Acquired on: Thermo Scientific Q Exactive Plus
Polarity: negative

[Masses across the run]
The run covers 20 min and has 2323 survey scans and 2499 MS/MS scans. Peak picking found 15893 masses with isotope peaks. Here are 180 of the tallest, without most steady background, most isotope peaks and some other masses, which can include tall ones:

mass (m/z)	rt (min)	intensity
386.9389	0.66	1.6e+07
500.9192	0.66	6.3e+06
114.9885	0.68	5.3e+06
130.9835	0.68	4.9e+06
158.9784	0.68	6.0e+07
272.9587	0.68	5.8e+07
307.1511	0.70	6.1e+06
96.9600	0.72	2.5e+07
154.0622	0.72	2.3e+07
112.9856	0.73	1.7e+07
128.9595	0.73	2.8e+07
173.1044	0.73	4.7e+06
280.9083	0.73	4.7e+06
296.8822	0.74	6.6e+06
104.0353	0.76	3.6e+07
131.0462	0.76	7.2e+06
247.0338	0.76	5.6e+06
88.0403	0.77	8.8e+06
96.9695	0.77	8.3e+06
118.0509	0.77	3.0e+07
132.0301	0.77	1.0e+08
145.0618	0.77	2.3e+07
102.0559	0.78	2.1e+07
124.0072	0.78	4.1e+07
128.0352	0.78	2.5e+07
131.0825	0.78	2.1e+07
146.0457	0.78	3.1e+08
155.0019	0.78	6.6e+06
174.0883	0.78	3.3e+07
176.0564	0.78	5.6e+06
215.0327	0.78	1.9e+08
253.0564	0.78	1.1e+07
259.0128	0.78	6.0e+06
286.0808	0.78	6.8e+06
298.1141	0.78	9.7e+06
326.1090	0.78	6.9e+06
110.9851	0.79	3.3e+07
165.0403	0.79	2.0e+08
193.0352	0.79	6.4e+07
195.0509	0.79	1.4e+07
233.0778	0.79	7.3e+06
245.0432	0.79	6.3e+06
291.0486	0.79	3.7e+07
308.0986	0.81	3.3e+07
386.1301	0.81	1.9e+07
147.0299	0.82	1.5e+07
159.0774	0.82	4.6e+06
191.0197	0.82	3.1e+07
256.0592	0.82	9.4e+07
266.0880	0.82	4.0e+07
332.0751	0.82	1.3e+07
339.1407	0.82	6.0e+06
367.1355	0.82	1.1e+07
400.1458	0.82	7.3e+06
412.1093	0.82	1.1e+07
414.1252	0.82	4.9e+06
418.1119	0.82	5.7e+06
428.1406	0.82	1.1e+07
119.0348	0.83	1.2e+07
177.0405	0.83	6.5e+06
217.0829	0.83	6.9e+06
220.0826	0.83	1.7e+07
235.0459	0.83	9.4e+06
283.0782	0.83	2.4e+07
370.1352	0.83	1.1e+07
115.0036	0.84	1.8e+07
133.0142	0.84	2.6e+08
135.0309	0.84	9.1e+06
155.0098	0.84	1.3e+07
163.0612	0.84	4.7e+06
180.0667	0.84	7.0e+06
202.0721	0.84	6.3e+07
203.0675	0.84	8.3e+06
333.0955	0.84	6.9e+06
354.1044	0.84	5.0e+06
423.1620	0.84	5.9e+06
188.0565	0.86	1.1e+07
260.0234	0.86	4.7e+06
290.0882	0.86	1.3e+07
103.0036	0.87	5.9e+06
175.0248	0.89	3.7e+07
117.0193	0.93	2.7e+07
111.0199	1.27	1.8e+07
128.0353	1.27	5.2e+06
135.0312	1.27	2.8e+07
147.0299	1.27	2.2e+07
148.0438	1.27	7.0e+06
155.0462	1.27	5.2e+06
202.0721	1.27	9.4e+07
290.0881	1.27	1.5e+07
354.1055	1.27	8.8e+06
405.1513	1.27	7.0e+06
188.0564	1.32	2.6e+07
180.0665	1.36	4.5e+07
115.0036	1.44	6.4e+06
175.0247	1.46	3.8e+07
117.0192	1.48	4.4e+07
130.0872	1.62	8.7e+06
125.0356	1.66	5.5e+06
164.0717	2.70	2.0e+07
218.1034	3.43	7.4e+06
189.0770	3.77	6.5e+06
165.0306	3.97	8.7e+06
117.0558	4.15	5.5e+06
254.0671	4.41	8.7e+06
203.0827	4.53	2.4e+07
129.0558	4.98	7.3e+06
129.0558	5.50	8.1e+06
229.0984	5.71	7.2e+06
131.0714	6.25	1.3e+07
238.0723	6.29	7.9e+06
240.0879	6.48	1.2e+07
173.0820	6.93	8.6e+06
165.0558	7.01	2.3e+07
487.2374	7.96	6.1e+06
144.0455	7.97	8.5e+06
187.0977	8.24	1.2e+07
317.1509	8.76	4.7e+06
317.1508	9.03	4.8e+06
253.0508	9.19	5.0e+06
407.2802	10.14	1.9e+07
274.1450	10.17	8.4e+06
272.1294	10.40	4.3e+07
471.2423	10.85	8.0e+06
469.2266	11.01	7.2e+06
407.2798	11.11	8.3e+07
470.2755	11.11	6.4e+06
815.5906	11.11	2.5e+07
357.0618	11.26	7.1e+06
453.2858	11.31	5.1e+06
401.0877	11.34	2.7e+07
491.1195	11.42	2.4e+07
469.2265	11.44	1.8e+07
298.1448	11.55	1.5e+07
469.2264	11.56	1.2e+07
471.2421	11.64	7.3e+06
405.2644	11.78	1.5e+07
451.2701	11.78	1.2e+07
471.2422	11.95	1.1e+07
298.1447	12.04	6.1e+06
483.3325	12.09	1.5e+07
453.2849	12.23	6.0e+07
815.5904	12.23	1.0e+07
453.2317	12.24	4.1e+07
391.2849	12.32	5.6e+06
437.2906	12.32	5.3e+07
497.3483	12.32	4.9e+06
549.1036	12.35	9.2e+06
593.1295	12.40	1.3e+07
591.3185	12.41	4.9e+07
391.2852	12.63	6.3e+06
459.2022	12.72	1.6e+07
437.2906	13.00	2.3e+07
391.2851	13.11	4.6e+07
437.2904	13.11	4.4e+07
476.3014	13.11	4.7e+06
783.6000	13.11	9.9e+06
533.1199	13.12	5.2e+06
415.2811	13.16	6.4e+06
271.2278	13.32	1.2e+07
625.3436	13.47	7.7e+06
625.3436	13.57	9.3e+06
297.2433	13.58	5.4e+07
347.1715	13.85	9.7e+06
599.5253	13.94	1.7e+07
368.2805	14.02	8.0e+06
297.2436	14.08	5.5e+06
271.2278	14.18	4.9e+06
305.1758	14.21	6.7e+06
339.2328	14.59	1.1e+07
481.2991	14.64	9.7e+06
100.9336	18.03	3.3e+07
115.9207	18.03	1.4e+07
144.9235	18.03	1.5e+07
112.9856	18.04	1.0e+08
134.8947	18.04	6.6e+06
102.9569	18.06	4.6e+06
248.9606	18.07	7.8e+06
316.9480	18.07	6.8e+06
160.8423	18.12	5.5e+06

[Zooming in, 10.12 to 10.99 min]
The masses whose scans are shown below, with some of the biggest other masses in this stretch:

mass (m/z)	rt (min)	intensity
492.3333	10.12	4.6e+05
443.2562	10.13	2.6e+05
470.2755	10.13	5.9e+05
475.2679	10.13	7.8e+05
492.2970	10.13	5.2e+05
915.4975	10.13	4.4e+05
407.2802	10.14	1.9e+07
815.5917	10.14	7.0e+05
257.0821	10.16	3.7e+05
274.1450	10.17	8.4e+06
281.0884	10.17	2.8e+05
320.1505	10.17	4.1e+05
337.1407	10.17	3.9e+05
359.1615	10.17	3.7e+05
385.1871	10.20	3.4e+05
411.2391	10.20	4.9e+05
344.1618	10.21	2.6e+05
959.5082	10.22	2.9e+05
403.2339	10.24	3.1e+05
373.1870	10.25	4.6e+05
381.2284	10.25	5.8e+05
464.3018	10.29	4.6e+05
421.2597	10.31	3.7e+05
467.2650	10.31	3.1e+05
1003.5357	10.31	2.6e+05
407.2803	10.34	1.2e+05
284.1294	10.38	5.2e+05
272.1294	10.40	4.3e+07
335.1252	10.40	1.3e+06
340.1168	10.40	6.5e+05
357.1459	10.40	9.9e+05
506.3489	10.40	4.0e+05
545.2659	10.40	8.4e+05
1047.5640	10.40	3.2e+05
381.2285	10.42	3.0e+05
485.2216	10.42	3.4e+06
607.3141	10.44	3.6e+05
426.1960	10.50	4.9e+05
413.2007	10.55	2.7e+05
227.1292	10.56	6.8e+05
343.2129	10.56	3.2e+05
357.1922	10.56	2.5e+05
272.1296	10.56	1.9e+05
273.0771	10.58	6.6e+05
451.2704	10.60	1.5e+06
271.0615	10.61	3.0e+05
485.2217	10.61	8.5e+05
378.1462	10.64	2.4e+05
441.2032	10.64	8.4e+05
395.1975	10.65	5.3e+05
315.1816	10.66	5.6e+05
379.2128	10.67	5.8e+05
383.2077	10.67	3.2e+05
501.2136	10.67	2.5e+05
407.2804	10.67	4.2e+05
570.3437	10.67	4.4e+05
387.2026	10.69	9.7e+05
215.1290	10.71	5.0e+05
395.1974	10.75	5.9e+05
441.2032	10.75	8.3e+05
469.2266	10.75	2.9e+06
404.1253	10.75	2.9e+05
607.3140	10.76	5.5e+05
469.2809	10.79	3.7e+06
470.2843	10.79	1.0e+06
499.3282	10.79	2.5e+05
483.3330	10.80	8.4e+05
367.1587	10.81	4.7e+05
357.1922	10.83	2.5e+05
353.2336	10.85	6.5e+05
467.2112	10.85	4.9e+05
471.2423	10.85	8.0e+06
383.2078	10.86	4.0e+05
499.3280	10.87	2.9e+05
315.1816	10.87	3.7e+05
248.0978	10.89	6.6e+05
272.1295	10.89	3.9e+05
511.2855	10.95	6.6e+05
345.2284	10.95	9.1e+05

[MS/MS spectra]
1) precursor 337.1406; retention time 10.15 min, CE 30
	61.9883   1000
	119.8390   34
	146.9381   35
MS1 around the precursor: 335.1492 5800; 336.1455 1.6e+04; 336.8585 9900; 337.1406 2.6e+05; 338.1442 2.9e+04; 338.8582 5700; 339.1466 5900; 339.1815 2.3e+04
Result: Tentative composition C16H21N2O6-.

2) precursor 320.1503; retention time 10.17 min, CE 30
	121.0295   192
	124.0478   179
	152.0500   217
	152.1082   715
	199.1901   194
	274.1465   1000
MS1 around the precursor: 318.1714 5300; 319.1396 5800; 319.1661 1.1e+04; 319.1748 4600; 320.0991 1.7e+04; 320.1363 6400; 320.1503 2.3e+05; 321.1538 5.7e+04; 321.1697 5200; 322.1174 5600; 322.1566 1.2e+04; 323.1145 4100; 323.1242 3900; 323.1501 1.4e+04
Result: Tentative composition C17H22NO5-.

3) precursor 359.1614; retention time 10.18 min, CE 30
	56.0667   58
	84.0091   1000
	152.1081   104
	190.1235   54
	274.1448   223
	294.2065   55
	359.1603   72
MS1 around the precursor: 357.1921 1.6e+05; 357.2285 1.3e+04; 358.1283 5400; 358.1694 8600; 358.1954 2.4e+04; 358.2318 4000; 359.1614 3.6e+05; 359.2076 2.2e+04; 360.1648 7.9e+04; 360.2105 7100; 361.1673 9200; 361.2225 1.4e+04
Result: Tentative composition C19H23N2O5-.
Peak formulas, by exact mass:
84.0091: C3H2NO2-
152.1081: C9H14NO-
190.1235: C12H16NO-
274.1448: C16H20NO3- loss of C3H3NO2
359.1603: C19H23N2O5- precursor

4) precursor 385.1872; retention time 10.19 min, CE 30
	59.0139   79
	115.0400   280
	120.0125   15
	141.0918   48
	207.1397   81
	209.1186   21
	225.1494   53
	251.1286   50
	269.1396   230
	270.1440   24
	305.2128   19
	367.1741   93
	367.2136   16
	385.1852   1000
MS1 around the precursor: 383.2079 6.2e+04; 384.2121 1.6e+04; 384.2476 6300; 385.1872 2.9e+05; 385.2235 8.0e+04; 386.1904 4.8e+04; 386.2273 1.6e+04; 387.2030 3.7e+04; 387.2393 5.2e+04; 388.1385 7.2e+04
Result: The ion is C19H29O8-.
Peak formulas, by exact mass:
59.0139: C2H3O2-
115.0400: C5H7O3-
141.0918: C8H13O2-
207.1397: C13H19O2-
209.1186: C12H17O3-
225.1494: C13H21O3-
251.1286: C14H19O4-
269.1396: C14H21O5-
385.1852: C19H29O8- precursor

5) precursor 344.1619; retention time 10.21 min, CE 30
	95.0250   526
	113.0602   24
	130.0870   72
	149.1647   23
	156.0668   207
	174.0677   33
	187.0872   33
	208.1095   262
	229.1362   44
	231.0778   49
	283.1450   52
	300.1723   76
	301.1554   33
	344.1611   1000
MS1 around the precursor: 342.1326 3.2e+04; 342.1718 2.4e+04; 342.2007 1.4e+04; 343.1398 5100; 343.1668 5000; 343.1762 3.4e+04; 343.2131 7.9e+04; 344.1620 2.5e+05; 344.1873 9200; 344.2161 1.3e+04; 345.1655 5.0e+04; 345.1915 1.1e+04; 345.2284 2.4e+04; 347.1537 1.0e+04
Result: Tentative composition C18H22N3O4-.
Peak formulas, by exact mass:
95.0250: C4H3N2O-
113.0602: C6H9O2-
130.0870: C6H12NO2-
156.0668: C7H10NO3-
174.0677: C9H8N3O-
187.0872: C11H11N2O-
208.1095: C10H14N3O2-
231.0778: C12H11N2O3-
283.1450: C17H19N2O2- loss of CH3NO2
300.1723: C17H22N3O2- loss of CO2
301.1554: C17H21N2O3- loss of HNCO
344.1611: C18H22N3O4- precursor

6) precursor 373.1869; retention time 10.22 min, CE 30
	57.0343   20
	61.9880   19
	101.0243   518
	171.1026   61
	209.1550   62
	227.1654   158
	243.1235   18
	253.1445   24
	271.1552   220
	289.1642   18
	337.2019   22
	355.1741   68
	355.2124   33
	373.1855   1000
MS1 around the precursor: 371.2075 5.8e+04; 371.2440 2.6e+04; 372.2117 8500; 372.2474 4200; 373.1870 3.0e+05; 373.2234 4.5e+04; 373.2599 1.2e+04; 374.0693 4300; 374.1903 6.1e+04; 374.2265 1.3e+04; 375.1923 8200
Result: The ion is C18H29O8-.
Peak formulas, by exact mass:
101.0243: C4H5O3-
171.1026: C9H15O3-
209.1550: C13H21O2-
227.1654: C13H23O3-
253.1445: C14H21O4-
271.1552: C14H23O5-
373.1855: C18H29O8- precursor

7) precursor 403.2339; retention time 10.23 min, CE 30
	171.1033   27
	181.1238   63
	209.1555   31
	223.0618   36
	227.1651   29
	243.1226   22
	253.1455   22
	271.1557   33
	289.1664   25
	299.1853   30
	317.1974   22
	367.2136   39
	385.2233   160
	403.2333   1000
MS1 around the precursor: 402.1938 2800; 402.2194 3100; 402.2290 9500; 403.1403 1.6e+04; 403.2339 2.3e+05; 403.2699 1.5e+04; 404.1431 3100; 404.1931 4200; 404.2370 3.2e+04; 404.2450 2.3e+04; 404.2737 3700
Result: Tentative composition C20H35O8-.
Peak formulas, by exact mass:
171.1033: C9H15O3-
181.1238: C11H17O2-
209.1555: C13H21O2-
227.1651: C13H23O3-
243.1226: C12H19O5-
271.1557: C14H23O5-
289.1664: C14H25O6-
299.1853: C16H27O5-
317.1974: C16H29O6- loss of C4H6O2
367.2136: C20H31O6- loss of 2 H2O
385.2233: C20H33O7- loss of H2O
403.2333: C20H35O8- precursor

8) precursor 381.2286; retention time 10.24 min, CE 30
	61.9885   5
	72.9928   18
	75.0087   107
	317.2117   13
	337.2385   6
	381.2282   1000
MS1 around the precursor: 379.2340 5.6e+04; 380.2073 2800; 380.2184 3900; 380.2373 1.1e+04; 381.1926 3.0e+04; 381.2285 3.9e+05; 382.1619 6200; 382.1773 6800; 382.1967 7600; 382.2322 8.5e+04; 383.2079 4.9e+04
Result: The ion is C21H33O6-.
Chance of each structure for C21H34O6 [M-H]-:
CC12CCC(O)CC1CCC1C2C(O)CC2(C)C1CCC2(O)C(O)C(=O)O (18%)
not listed (82%)
Peak formulas, by exact mass:
72.9928: C2HO3-
75.0087: C2H3O3-
317.2117: C20H29O3- loss of CH2O2 + H2O
337.2385: C20H33O4- loss of CO2
381.2282: C21H33O6- precursor

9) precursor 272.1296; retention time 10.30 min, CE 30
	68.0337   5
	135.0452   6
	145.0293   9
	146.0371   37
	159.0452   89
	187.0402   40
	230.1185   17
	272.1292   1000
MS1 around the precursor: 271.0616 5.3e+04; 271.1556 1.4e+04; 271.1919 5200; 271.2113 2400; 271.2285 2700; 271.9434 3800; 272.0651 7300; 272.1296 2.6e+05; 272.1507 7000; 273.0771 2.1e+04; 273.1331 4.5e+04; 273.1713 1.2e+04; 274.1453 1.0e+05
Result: The ion is C16H18NO3-.
Peak formulas, by exact mass:
135.0452: C8H7O2-
145.0293: C9H5O2-
146.0371: C9H6O2-•
159.0452: C10H7O2-
187.0402: C11H7O3- loss of C5H11N
230.1185: C14H16NO2- loss of C2H2O
272.1292: C16H18NO3- precursor

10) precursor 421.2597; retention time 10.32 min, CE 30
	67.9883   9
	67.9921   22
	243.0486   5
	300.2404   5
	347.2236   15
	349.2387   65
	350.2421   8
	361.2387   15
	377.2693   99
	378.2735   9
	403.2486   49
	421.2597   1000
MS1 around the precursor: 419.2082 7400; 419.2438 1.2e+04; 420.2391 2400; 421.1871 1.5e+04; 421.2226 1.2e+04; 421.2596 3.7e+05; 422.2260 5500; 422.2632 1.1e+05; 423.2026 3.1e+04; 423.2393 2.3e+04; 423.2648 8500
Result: The ion is C24H37O6-.
Peak formulas, by exact mass:
347.2236: C21H31O4- loss of C3H6O2
349.2387: C21H33O4- loss of C3H4O2
361.2387: C22H33O4- loss of C2H4O2
377.2693: C23H37O4- loss of CO2
403.2486: C24H35O5- loss of H2O
421.2597: C24H37O6- precursor

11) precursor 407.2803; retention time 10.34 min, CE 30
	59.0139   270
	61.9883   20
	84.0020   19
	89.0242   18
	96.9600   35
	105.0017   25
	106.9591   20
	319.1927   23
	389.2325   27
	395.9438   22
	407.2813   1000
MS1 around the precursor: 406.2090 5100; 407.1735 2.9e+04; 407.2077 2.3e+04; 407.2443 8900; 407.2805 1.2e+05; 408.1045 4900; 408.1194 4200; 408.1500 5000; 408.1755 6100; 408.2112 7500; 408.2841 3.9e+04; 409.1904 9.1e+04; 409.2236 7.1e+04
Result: The ion is C24H39O5-.
Peak formulas, by exact mass:
59.0139: C2H3O2-
89.0242: C3H5O3-
407.2813: C24H39O5- precursor

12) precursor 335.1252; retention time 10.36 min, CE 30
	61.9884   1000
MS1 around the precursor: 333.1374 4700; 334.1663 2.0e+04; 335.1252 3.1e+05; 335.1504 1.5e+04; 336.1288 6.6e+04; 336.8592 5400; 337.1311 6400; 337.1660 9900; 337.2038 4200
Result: Appears at about the same time as scan 9, and the two masses fit one molecule, C16H19NO3, as [M-H]- there and [M+NO3]- here. That would make the ion C16H19N2O6-.

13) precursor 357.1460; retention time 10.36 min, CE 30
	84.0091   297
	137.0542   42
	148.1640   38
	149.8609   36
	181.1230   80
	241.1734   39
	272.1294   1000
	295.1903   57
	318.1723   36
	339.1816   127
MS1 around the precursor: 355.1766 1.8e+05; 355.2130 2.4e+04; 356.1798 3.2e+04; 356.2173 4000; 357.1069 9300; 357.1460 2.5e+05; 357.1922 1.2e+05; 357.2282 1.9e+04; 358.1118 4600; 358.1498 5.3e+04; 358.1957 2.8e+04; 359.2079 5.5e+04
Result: Tentative composition C19H21N2O5-.
Peak formulas, by exact mass:
84.0091: C3H2NO2-
181.1230: C11H17O2-
272.1294: C16H18NO3- loss of C3H3NO2

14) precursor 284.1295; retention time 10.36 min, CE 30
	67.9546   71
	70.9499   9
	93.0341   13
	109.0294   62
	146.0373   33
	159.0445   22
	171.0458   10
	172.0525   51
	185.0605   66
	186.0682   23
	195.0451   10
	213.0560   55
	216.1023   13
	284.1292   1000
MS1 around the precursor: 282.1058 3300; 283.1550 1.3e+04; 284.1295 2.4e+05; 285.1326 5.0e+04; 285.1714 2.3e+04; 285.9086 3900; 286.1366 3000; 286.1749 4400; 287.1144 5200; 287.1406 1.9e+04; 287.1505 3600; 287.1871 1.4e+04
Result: Likely formula C17H19NO3 ([M-H]-, ion C17H18NO3-).
Chance of each structure for C17H19NO3 [M-H]-:
O=C(C=CC=CC=Cc1ccc(O)c(O)c1)N1CCCC1 (in silico) (14%)
not listed (86%)
Peak formulas, by exact mass:
93.0341: C6H5O-
109.0294: C6H5O2-
146.0373: C9H6O2-•
159.0445: C10H7O2-
171.0458: C11H7O2-
172.0525: C11H8O2-•
185.0605: C12H9O2- loss of C5H9NO
186.0682: C12H10O2-•
195.0451: C13H7O2- loss of C4H11NO
213.0560: C13H9O3- loss of C4H9N
216.1023: C13H14NO2- loss of C4H4O
284.1292: C17H18NO3- precursor

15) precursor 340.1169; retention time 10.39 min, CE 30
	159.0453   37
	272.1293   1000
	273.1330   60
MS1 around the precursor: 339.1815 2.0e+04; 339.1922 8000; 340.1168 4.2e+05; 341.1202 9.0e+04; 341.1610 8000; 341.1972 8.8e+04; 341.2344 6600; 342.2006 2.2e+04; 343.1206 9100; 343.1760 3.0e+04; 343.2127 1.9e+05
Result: Comes out with scan 9, and together they fit one molecule, C16H19NO3, as [M-H]- there and [M-H+HCOONa]- here. So this ion is probably C17H19NNaO5-.
Peak formulas, by exact mass:
272.1293: C16H18NO3- loss of CHNaO2

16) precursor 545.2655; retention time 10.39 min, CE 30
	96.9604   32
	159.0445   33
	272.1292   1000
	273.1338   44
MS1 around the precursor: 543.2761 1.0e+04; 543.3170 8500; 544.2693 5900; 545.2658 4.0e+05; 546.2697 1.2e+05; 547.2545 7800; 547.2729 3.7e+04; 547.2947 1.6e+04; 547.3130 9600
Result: Appears at about the same time as scan 15, and the two masses fit one molecule, C16H19NO3, as [M-H+HCOONa]- there and [2M-H]- here. Without that clue: Possibly a dimer of the ion at 272.1292. Candidate ion formulas, none certain: C32H37N2O6-, score 0.62; C24H41N4O8S-, score 0.37. The first would be C32H38N2O6 as [M-H]-.

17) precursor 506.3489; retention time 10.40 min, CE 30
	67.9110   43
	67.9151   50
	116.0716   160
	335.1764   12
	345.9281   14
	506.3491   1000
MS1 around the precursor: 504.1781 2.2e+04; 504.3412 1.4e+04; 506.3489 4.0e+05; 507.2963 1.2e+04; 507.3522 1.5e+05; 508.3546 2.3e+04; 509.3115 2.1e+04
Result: Tentative composition C29H48NO6-. Likely class: Steroids and steroid derivatives.
Peak formulas, by exact mass:
116.0716: C5H10NO2-
506.3491: C29H48NO6- precursor

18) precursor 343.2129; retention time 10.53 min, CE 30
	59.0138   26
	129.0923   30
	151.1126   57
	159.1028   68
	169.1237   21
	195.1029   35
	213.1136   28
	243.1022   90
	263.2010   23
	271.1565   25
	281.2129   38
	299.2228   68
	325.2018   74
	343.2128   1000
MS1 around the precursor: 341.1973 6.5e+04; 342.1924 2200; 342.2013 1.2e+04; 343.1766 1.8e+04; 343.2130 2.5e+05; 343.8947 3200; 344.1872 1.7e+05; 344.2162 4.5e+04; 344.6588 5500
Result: Tentative composition C18H31O6-.
Peak formulas, by exact mass:
59.0138: C2H3O2-
129.0923: C7H13O2-
151.1126: C10H15O-
159.1028: C8H15O3-
169.1237: C10H17O2-
195.1029: C11H15O3-
213.1136: C11H17O4-
263.2010: C17H27O2- loss of CH4O4
281.2129: C17H29O3- loss of CH2O3
299.2228: C17H31O4- loss of CO2
325.2018: C18H29O5- loss of H2O
343.2128: C18H31O6- precursor

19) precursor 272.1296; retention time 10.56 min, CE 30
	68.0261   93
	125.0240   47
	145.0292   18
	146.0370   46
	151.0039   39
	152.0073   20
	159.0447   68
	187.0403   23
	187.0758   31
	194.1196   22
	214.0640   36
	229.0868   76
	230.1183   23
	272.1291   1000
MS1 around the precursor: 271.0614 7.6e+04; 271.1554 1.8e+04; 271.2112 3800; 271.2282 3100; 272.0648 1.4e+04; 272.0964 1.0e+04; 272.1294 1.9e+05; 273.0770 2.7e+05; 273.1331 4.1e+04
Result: Likely formula C16H19NO3 ([M-H]-, ion C16H18NO3-).
Chance of each structure for C16H19NO3 [M-H]-:
CN1CCC2(c3ccc4c(c3)OCO4)CCC(=O)CC12 (17%)
CN1CCC23c4cccc(O)c4OC2C(=O)CCC3C1 (4%)
not listed (79%)
Peak formulas, by exact mass:
125.0240: C6H5O3-
145.0292: C9H5O2-
146.0370: C9H6O2-•
159.0447: C10H7O2-
187.0403: C11H7O3- loss of C5H11N
187.0758: C12H11O2- loss of C4H7NO
214.0640: C13H10O3-•
229.0868: C14H13O3- loss of C2H5N
230.1183: C14H16NO2- loss of C2H2O
272.1291: C16H18NO3- precursor

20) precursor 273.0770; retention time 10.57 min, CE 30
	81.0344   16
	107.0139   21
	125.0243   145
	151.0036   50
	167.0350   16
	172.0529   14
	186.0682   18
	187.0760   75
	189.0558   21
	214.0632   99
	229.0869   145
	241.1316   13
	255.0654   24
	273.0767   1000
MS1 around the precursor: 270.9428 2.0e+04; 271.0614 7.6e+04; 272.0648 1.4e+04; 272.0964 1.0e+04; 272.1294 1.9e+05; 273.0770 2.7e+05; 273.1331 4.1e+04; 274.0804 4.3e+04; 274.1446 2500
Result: Likely formula C15H14O5 ([M-H]-, ion C15H13O5-).
Chance of each structure for C15H14O5 [M-H]-:
COc1ccc(CC(=O)c2c(O)cc(O)cc2O)cc1 (13%)
phloretin, O=C(CCc1ccc(O)cc1)c1c(O)cc(O)cc1O (13%)
not listed (74%)
Peak formulas, by exact mass:
81.0344: C5H5O-
125.0243: C6H5O3-
167.0350: C8H7O4-
172.0529: C11H8O2-•
186.0682: C12H10O2-•
187.0760: C12H11O2- loss of C3H2O3
189.0558: C11H9O3- loss of C4H4O2
214.0632: C13H10O3-•
229.0869: C14H13O3- loss of CO2
255.0654: C15H11O4- loss of H2O
273.0767: C15H13O5- precursor

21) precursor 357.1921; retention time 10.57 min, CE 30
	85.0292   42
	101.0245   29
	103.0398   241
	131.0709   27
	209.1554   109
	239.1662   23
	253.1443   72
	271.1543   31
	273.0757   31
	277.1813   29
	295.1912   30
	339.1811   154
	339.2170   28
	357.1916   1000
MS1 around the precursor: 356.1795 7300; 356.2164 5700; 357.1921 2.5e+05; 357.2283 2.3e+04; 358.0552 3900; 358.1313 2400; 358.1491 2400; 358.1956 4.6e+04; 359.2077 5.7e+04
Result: The ion is C18H29O7-.
Peak formulas, by exact mass:
85.0292: C4H5O2-
101.0245: C4H5O3-
103.0398: C4H7O3-
131.0709: C6H11O3-
209.1554: C13H21O2-
253.1443: C14H21O4-
271.1543: C14H23O5- loss of C4H6O2
277.1813: C17H25O3- loss of CH4O4
295.1912: C17H27O4- loss of CH2O3
339.1811: C18H27O6- loss of H2O
357.1916: C18H29O7- precursor

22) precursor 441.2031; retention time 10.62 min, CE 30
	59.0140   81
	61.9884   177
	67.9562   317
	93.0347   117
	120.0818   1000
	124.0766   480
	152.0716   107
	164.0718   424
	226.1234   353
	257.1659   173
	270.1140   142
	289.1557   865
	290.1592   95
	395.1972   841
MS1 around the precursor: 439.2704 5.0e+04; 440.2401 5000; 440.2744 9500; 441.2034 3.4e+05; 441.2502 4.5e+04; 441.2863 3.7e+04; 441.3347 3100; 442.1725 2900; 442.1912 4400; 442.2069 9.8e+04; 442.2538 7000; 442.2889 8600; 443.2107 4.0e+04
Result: The ion is C24H29N2O6-. Likely class: Benzene and substituted derivatives.
Peak formulas, by exact mass:
59.0140: C2H3O2-
93.0347: C6H5O-
120.0818: C8H10N-
124.0766: C7H10NO-
152.0716: C8H10NO2-
164.0718: C9H10NO2-
226.1234: C15H16NO-
257.1659: C16H21N2O-
270.1140: C16H16NO3-
289.1557: C16H21N2O3-
395.1972: C23H27N2O4- loss of CH2O2

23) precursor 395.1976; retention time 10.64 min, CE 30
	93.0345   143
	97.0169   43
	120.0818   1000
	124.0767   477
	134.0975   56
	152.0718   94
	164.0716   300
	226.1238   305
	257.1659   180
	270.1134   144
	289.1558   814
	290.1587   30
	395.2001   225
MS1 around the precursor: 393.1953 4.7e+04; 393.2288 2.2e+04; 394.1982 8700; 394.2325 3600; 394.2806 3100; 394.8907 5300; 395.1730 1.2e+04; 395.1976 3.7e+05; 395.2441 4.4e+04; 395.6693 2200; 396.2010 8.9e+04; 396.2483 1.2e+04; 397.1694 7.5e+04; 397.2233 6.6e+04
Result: Comes out with scan 22, whose fragments include this mass, so it may be a piece formed before the scan. Without that clue: Likely formula C23H28N2O4 ([M-H]-, ion C23H27N2O4-).
Peak formulas, by exact mass:
93.0345: C6H5O-
120.0818: C8H10N-
124.0767: C7H10NO-
134.0975: C9H12N-
152.0718: C8H10NO2-
164.0716: C9H10NO2-
226.1238: C15H16NO-
257.1659: C16H21N2O-
270.1134: C16H16NO3-
289.1558: C16H21N2O3-
395.2001: C23H27N2O4- precursor

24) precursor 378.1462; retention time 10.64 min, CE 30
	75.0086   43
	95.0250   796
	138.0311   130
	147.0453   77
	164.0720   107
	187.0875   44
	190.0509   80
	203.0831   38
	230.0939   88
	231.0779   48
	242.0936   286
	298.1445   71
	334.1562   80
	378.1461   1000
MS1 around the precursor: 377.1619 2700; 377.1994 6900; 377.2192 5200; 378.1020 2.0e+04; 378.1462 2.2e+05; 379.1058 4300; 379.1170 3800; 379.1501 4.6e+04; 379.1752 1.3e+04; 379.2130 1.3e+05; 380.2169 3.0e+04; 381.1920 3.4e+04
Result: Tentative composition C21H20N3O4-.
Peak formulas, by exact mass:
75.0086: C2H3O3-
95.0250: C4H3N2O-
138.0311: C5H4N3O2-
147.0453: C9H7O2-
164.0720: C9H10NO2-
187.0875: C11H11N2O-
190.0509: C10H8NO3-
203.0831: C11H11N2O2-
230.0939: C12H12N3O2-
231.0779: C12H11N2O3-
242.0936: C13H12N3O2-
334.1562: C20H20N3O2- loss of CO2
378.1461: C21H20N3O4- precursor

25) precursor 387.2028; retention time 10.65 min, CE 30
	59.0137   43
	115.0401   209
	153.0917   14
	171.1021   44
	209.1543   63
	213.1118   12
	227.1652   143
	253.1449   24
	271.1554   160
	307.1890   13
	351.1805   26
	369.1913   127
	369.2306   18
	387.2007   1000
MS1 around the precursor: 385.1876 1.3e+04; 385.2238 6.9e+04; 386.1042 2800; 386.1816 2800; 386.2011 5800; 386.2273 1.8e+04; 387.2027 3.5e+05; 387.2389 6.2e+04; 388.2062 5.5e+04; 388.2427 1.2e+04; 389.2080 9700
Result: The ion is C19H31O8-. Likely class: Fatty Acyls.
Peak formulas, by exact mass:
59.0137: C2H3O2-
115.0401: C5H7O3-
153.0917: C9H13O2-
171.1021: C9H15O3-
209.1543: C13H21O2-
227.1652: C13H23O3-
253.1449: C14H21O4-
271.1554: C14H23O5-
351.1805: C19H27O6- loss of 2 H2O
369.1913: C19H29O7- loss of H2O
387.2007: C19H31O8- precursor

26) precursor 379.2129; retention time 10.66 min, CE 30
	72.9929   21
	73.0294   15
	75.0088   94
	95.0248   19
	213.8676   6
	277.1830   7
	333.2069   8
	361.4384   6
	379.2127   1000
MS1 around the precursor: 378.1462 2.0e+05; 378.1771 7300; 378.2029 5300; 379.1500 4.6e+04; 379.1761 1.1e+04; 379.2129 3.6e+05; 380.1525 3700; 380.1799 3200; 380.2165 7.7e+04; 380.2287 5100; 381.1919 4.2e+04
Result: The ion is C21H31O6-. Likely class: Steroids and steroid derivatives.
Peak formulas, by exact mass:
72.9929: C2HO3-
73.0294: C3H5O2-
75.0088: C2H3O3-
333.2069: C20H29O4- loss of CH2O2
379.2127: C21H31O6- precursor

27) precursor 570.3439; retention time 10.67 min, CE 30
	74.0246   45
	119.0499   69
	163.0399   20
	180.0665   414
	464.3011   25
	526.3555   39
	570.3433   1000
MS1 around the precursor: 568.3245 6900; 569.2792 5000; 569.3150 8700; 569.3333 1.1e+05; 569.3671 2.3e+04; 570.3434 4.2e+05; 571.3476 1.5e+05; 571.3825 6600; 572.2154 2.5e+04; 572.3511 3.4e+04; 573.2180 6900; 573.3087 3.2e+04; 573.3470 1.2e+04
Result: Tentative: Tyr-CA (C33H49NO7, [M-H]-), O=C(CCC(C)C1CCC2C3C(O)CC4CC(O)CCC4(C)C3CC(O)C12C)NC(Cc1ccc(O)cc1)C(=O)O, or a close isomer. The isomer Tyr-aMCA (CC(CCC(=O)NC(Cc1ccc(O)cc1)C(=O)O)C1CCC2C3C(O)C(O)C4CC(O)CCC4(C)C3CCC12C) fits about as well.
Peak formulas, by exact mass:
74.0246: C2H4NO2-
119.0499: C8H7O-
163.0399: C9H7O3-
180.0665: C9H10NO3-
464.3011: C26H42NO6-
570.3433: C33H48NO7- precursor

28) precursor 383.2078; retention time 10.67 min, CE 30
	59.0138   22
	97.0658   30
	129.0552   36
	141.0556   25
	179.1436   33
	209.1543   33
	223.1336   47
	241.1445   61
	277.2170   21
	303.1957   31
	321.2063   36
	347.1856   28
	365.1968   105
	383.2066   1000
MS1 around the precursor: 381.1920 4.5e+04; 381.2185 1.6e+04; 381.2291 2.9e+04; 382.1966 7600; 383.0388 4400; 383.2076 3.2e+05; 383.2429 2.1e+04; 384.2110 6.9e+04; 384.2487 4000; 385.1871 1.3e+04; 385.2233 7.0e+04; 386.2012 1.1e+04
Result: Likely formula C20H32O7 ([M-H]-, ion C20H31O7-).
Peak formulas, by exact mass:
59.0138: C2H3O2-
97.0658: C6H9O-
129.0552: C6H9O3-
141.0556: C7H9O3-
179.1436: C12H19O-
209.1543: C13H21O2-
223.1336: C13H19O3-
241.1445: C13H21O4-
277.2170: C18H29O2-
303.1957: C19H27O3- loss of CH4O4
321.2063: C19H29O4- loss of CH2O3
347.1856: C20H27O5- loss of 2 H2O
365.1968: C20H29O6- loss of H2O
383.2066: C20H31O7- precursor

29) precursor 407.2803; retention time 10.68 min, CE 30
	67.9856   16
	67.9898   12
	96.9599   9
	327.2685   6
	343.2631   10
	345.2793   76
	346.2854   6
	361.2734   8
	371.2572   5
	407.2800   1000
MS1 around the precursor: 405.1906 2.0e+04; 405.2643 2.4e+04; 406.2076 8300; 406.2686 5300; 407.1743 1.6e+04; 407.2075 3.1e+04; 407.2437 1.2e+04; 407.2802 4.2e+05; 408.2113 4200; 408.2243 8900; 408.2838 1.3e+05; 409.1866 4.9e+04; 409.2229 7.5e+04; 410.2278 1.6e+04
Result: The ion is C24H39O5-. Likely class: Steroids and steroid derivatives. Possibly formed in the source.
Peak formulas, by exact mass:
67.9898: C3O2-•
327.2685: C23H35O- loss of CH4O4
343.2631: C23H35O2- loss of CH2O2 + H2O
345.2793: C23H37O2- loss of CH2O3
361.2734: C23H37O3- loss of CH2O2
407.2800: C24H39O5- precursor

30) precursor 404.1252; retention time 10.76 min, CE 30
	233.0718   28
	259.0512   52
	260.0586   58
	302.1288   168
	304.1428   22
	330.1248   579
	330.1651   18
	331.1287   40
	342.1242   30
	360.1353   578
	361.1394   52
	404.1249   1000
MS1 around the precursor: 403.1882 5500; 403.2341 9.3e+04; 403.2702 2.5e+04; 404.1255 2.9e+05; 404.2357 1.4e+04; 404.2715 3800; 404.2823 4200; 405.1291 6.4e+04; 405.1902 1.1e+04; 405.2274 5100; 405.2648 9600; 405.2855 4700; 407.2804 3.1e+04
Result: Tentative composition C22H18N3O5-.
Peak formulas, by exact mass:
233.0718: C15H9N2O-
302.1288: C19H16N3O-
330.1248: C20H16N3O2- loss of C2H2O3
342.1242: C21H16N3O2- loss of CH2O3
360.1353: C21H18N3O3- loss of CO2
404.1249: C22H18N3O5- precursor

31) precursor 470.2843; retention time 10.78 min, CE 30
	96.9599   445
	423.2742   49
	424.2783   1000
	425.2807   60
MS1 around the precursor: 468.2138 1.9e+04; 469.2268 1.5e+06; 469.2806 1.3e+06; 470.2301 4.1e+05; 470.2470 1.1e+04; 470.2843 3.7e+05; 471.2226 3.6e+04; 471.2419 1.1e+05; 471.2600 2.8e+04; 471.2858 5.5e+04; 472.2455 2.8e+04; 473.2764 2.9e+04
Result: Tentative composition C25H41O8-. The selected precursor is its M+1 isotope peak. The spectrum may be mixed.

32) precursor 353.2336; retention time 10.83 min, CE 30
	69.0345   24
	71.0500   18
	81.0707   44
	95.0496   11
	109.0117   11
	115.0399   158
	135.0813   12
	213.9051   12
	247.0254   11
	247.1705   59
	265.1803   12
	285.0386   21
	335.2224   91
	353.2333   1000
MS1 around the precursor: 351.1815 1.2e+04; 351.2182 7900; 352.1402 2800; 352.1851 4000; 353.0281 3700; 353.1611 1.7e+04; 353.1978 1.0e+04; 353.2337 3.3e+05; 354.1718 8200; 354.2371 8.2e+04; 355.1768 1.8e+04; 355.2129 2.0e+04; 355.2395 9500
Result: Tentatively the lipid FA 20:3;O3 (C20H34O5, [M-H]-).
Peak formulas, by exact mass:
69.0345: C4H5O-
71.0500: C4H7O-
81.0707: C6H9-
95.0496: C6H7O-
115.0399: C5H7O3-
135.0813: C9H11O-
247.1705: C16H23O2-
265.1803: C16H25O3- loss of C4H8O2
335.2224: C20H31O4- loss of H2O
353.2333: C20H33O5- precursor

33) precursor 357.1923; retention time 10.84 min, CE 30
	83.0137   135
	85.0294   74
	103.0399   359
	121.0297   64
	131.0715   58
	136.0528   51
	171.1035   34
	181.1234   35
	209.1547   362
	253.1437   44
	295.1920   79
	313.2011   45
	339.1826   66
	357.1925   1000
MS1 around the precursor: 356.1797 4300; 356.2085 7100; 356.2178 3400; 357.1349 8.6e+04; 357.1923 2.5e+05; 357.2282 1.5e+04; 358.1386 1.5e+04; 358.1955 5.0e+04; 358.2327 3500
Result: The ion is C18H29O7-.
Peak formulas, by exact mass:
83.0137: C4H3O2-
85.0294: C4H5O2-
103.0399: C4H7O3-
121.0297: C7H5O2-
131.0715: C6H11O3-
136.0528: C8H8O2-•
181.1234: C11H17O2-
209.1547: C13H21O2-
253.1437: C14H21O4-
295.1920: C17H27O4- loss of CH2O3
313.2011: C17H29O5- loss of CO2
357.1925: C18H29O7- precursor

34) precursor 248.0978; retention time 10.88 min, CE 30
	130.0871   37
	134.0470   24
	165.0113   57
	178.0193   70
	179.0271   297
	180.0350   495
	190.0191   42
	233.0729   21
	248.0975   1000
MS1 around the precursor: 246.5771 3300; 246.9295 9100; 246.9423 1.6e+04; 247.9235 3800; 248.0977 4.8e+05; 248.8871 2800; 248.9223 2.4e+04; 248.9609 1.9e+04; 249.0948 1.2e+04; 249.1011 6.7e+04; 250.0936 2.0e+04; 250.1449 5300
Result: Likely formula C11H15N5S ([M-H]-, ion C11H14N5S-). Likely class: Imidazopyrimidines.
Chance of each structure for C11H15N5S [M-H]-:
N-(3-methylbut-2-enyl)-2-methylsulfanyl-7H-purin-6-amine, CSc1nc(NCC=C(C)C)c2[nH]cnc2n1 (43%)
N-(3-methylbut-2-enyl)-8-methylsulfanyl-7H-purin-6-amine, CSc1nc2ncnc(NCC=C(C)C)c2[nH]1 (9%)
not listed (48%)
Peak formulas, by exact mass:
134.0470: C5H4N5-
165.0113: C5H3N5S-•
178.0193: C6H4N5S- loss of C5H10
179.0271: C6H5N5S-•
180.0350: C6H6N5S- loss of C5H8
190.0191: C7H4N5S- loss of C4H10
248.0975: C11H14N5S- precursor

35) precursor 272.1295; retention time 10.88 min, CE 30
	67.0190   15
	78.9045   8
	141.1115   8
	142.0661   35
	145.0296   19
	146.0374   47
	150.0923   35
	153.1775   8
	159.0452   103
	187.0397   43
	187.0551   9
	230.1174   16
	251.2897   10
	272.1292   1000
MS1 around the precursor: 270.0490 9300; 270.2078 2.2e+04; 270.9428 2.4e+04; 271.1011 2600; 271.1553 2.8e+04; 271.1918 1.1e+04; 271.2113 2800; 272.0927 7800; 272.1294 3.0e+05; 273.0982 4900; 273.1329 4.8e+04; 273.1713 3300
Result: Likely formula C16H19NO3 ([M-H]-, ion C16H18NO3-).
Chance of each structure for C16H19NO3 [M-H]-:
O=C(C=CC=Cc1ccc(O)c(O)c1)N1CCCCC1 (24%)
not listed (76%)
Peak formulas, by exact mass:
67.0190: C4H3O-
142.0661: C10H8N-
145.0296: C9H5O2-
146.0374: C9H6O2-•
150.0923: C9H12NO-
159.0452: C10H7O2-
187.0397: C11H7O3- loss of C5H11N
230.1174: C14H16NO2- loss of C2H2O
272.1292: C16H18NO3- precursor

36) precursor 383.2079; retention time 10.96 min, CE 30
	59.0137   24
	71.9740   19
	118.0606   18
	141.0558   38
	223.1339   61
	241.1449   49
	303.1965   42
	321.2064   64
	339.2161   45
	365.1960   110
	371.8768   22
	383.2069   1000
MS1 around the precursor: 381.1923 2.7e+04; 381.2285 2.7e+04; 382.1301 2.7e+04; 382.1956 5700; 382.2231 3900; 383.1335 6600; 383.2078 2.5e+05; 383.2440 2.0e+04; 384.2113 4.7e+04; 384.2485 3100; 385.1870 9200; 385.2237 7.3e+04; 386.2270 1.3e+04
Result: Likely formula C20H32O7 ([M-H]-, ion C20H31O7-).
Peak formulas, by exact mass:
59.0137: C2H3O2-
141.0558: C7H9O3-
223.1339: C13H19O3-
241.1449: C13H21O4-
303.1965: C19H27O3- loss of CH4O4
321.2064: C19H29O4- loss of CH2O3
339.2161: C19H31O5- loss of CO2
365.1960: C20H29O6- loss of H2O
383.2069: C20H31O7- precursor

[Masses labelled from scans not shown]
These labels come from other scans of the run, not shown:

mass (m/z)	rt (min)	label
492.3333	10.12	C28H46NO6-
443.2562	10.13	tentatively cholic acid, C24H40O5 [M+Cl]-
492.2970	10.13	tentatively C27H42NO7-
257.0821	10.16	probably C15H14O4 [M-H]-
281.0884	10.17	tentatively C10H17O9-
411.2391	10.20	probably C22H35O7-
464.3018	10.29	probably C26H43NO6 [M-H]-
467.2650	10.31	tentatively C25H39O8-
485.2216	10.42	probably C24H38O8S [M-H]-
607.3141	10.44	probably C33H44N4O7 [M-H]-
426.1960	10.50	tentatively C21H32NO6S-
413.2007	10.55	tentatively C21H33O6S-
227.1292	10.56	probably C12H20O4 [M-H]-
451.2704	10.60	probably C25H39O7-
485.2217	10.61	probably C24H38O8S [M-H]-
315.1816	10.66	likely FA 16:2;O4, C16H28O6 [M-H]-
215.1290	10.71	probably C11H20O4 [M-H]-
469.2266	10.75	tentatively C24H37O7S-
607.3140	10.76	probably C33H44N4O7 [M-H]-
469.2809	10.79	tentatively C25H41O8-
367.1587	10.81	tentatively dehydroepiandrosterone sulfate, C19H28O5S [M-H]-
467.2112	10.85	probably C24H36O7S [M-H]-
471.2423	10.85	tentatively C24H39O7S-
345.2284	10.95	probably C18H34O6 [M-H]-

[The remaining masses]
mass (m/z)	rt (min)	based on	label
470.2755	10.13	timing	probably [M+NO3]- of the molecule that gives 443.2562 (tentatively cholic acid)
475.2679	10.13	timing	probably [M-H+HCOONa]- of the molecule that gives 443.2562 (tentatively cholic acid)
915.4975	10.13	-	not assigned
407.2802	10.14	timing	probably [M-H]- of the molecule that gives 443.2562 (tentatively cholic acid)
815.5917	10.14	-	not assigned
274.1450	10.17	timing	probably [M-H]- of the molecule that gives 320.1505 (tentatively C16H21NO3)
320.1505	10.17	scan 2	tentatively C17H22NO5-, which with 274.1450 and 337.1407 fits [M+HCOO]- of C16H21NO3
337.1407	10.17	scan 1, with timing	probably [M+NO3]- of the molecule that gives 320.1505 (tentatively C16H21NO3)
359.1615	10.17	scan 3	tentatively C19H23N2O5-
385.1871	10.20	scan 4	C19H29O8-
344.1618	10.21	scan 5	tentatively C18H22N3O4-
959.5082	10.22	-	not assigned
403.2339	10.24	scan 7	tentatively C20H35O8-
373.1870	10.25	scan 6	C18H29O8-
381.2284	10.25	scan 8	C21H33O6-
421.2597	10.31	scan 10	C24H37O6-
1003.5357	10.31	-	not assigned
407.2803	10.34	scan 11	C24H39O5-
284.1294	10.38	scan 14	probably C17H19NO3 [M-H]-
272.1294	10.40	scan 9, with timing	probably [M-H]- of the molecule that gives 340.1168 (C16H19NO3)
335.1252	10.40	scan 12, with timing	probably [M+NO3]- of the molecule that gives 340.1168 (C16H19NO3)
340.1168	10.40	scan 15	probably C16H19NO3 [M-H+HCOONa]-
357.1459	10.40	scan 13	tentatively C19H21N2O5-
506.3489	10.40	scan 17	tentatively C29H48NO6-
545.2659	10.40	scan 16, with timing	probably [2M-H]- of the molecule that gives 340.1168 (C16H19NO3)
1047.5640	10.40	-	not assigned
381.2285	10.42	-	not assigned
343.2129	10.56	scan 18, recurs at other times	tentatively C18H31O6- (perhaps background, or a peak's tail)
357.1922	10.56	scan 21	C18H29O7-
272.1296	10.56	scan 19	probably C16H19NO3 [M-H]-
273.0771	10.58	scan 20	probably C15H14O5 [M-H]-
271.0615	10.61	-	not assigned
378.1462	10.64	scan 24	tentatively C21H20N3O4-
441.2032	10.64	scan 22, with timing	probably [M+HCOO]- of the molecule that gives 395.1975 (C23H28N2O4)
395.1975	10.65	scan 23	probably C23H28N2O4 [M-H]-
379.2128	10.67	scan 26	C21H31O6-
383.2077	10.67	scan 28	probably C20H32O7 [M-H]-
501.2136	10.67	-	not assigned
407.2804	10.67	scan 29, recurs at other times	C24H39O5- (perhaps background, or a peak's tail)
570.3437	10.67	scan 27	tentatively Tyr-CA or an isomer, C33H49NO7 [M-H]-
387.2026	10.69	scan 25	C19H31O8-
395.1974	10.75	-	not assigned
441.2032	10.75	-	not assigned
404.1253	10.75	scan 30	tentatively C22H18N3O5-
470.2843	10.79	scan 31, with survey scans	probably an isotope peak of 469.2809
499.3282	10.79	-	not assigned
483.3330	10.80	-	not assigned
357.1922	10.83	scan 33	C18H29O7-
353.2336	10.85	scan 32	tentatively FA 20:3;O3, C20H34O5 [M-H]-
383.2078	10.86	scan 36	probably C20H32O7 [M-H]-
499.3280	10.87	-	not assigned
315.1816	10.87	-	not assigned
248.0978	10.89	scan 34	probably C11H15N5S [M-H]-
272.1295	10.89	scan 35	probably C16H19NO3 [M-H]-
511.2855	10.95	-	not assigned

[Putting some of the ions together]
- At 10.13 min, 4 masses probably come from one molecule, tentatively cholic acid (C24H40O5): 443.2562 [M+Cl]-, 407.2802 [M-H]-, 470.2755 [M+NO3]- and 475.2679 [M-H+HCOONa]-.
- At 10.17 min, 3 masses probably come from one molecule, C16H21NO3: 320.1505 [M+HCOO]-, 274.1450 [M-H]- and 337.1407 [M+NO3]-.
- At 10.40 min, 4 masses probably come from one molecule, C16H19NO3: 340.1168 [M-H+HCOONa]-, 272.1294 [M-H]-, 335.1252 [M+NO3]- and 545.2659 [2M-H]-.
- At 10.65 min, 2 masses probably come from one molecule, C23H28N2O4: 395.1975 [M-H]- and 441.2032 [M+HCOO]-.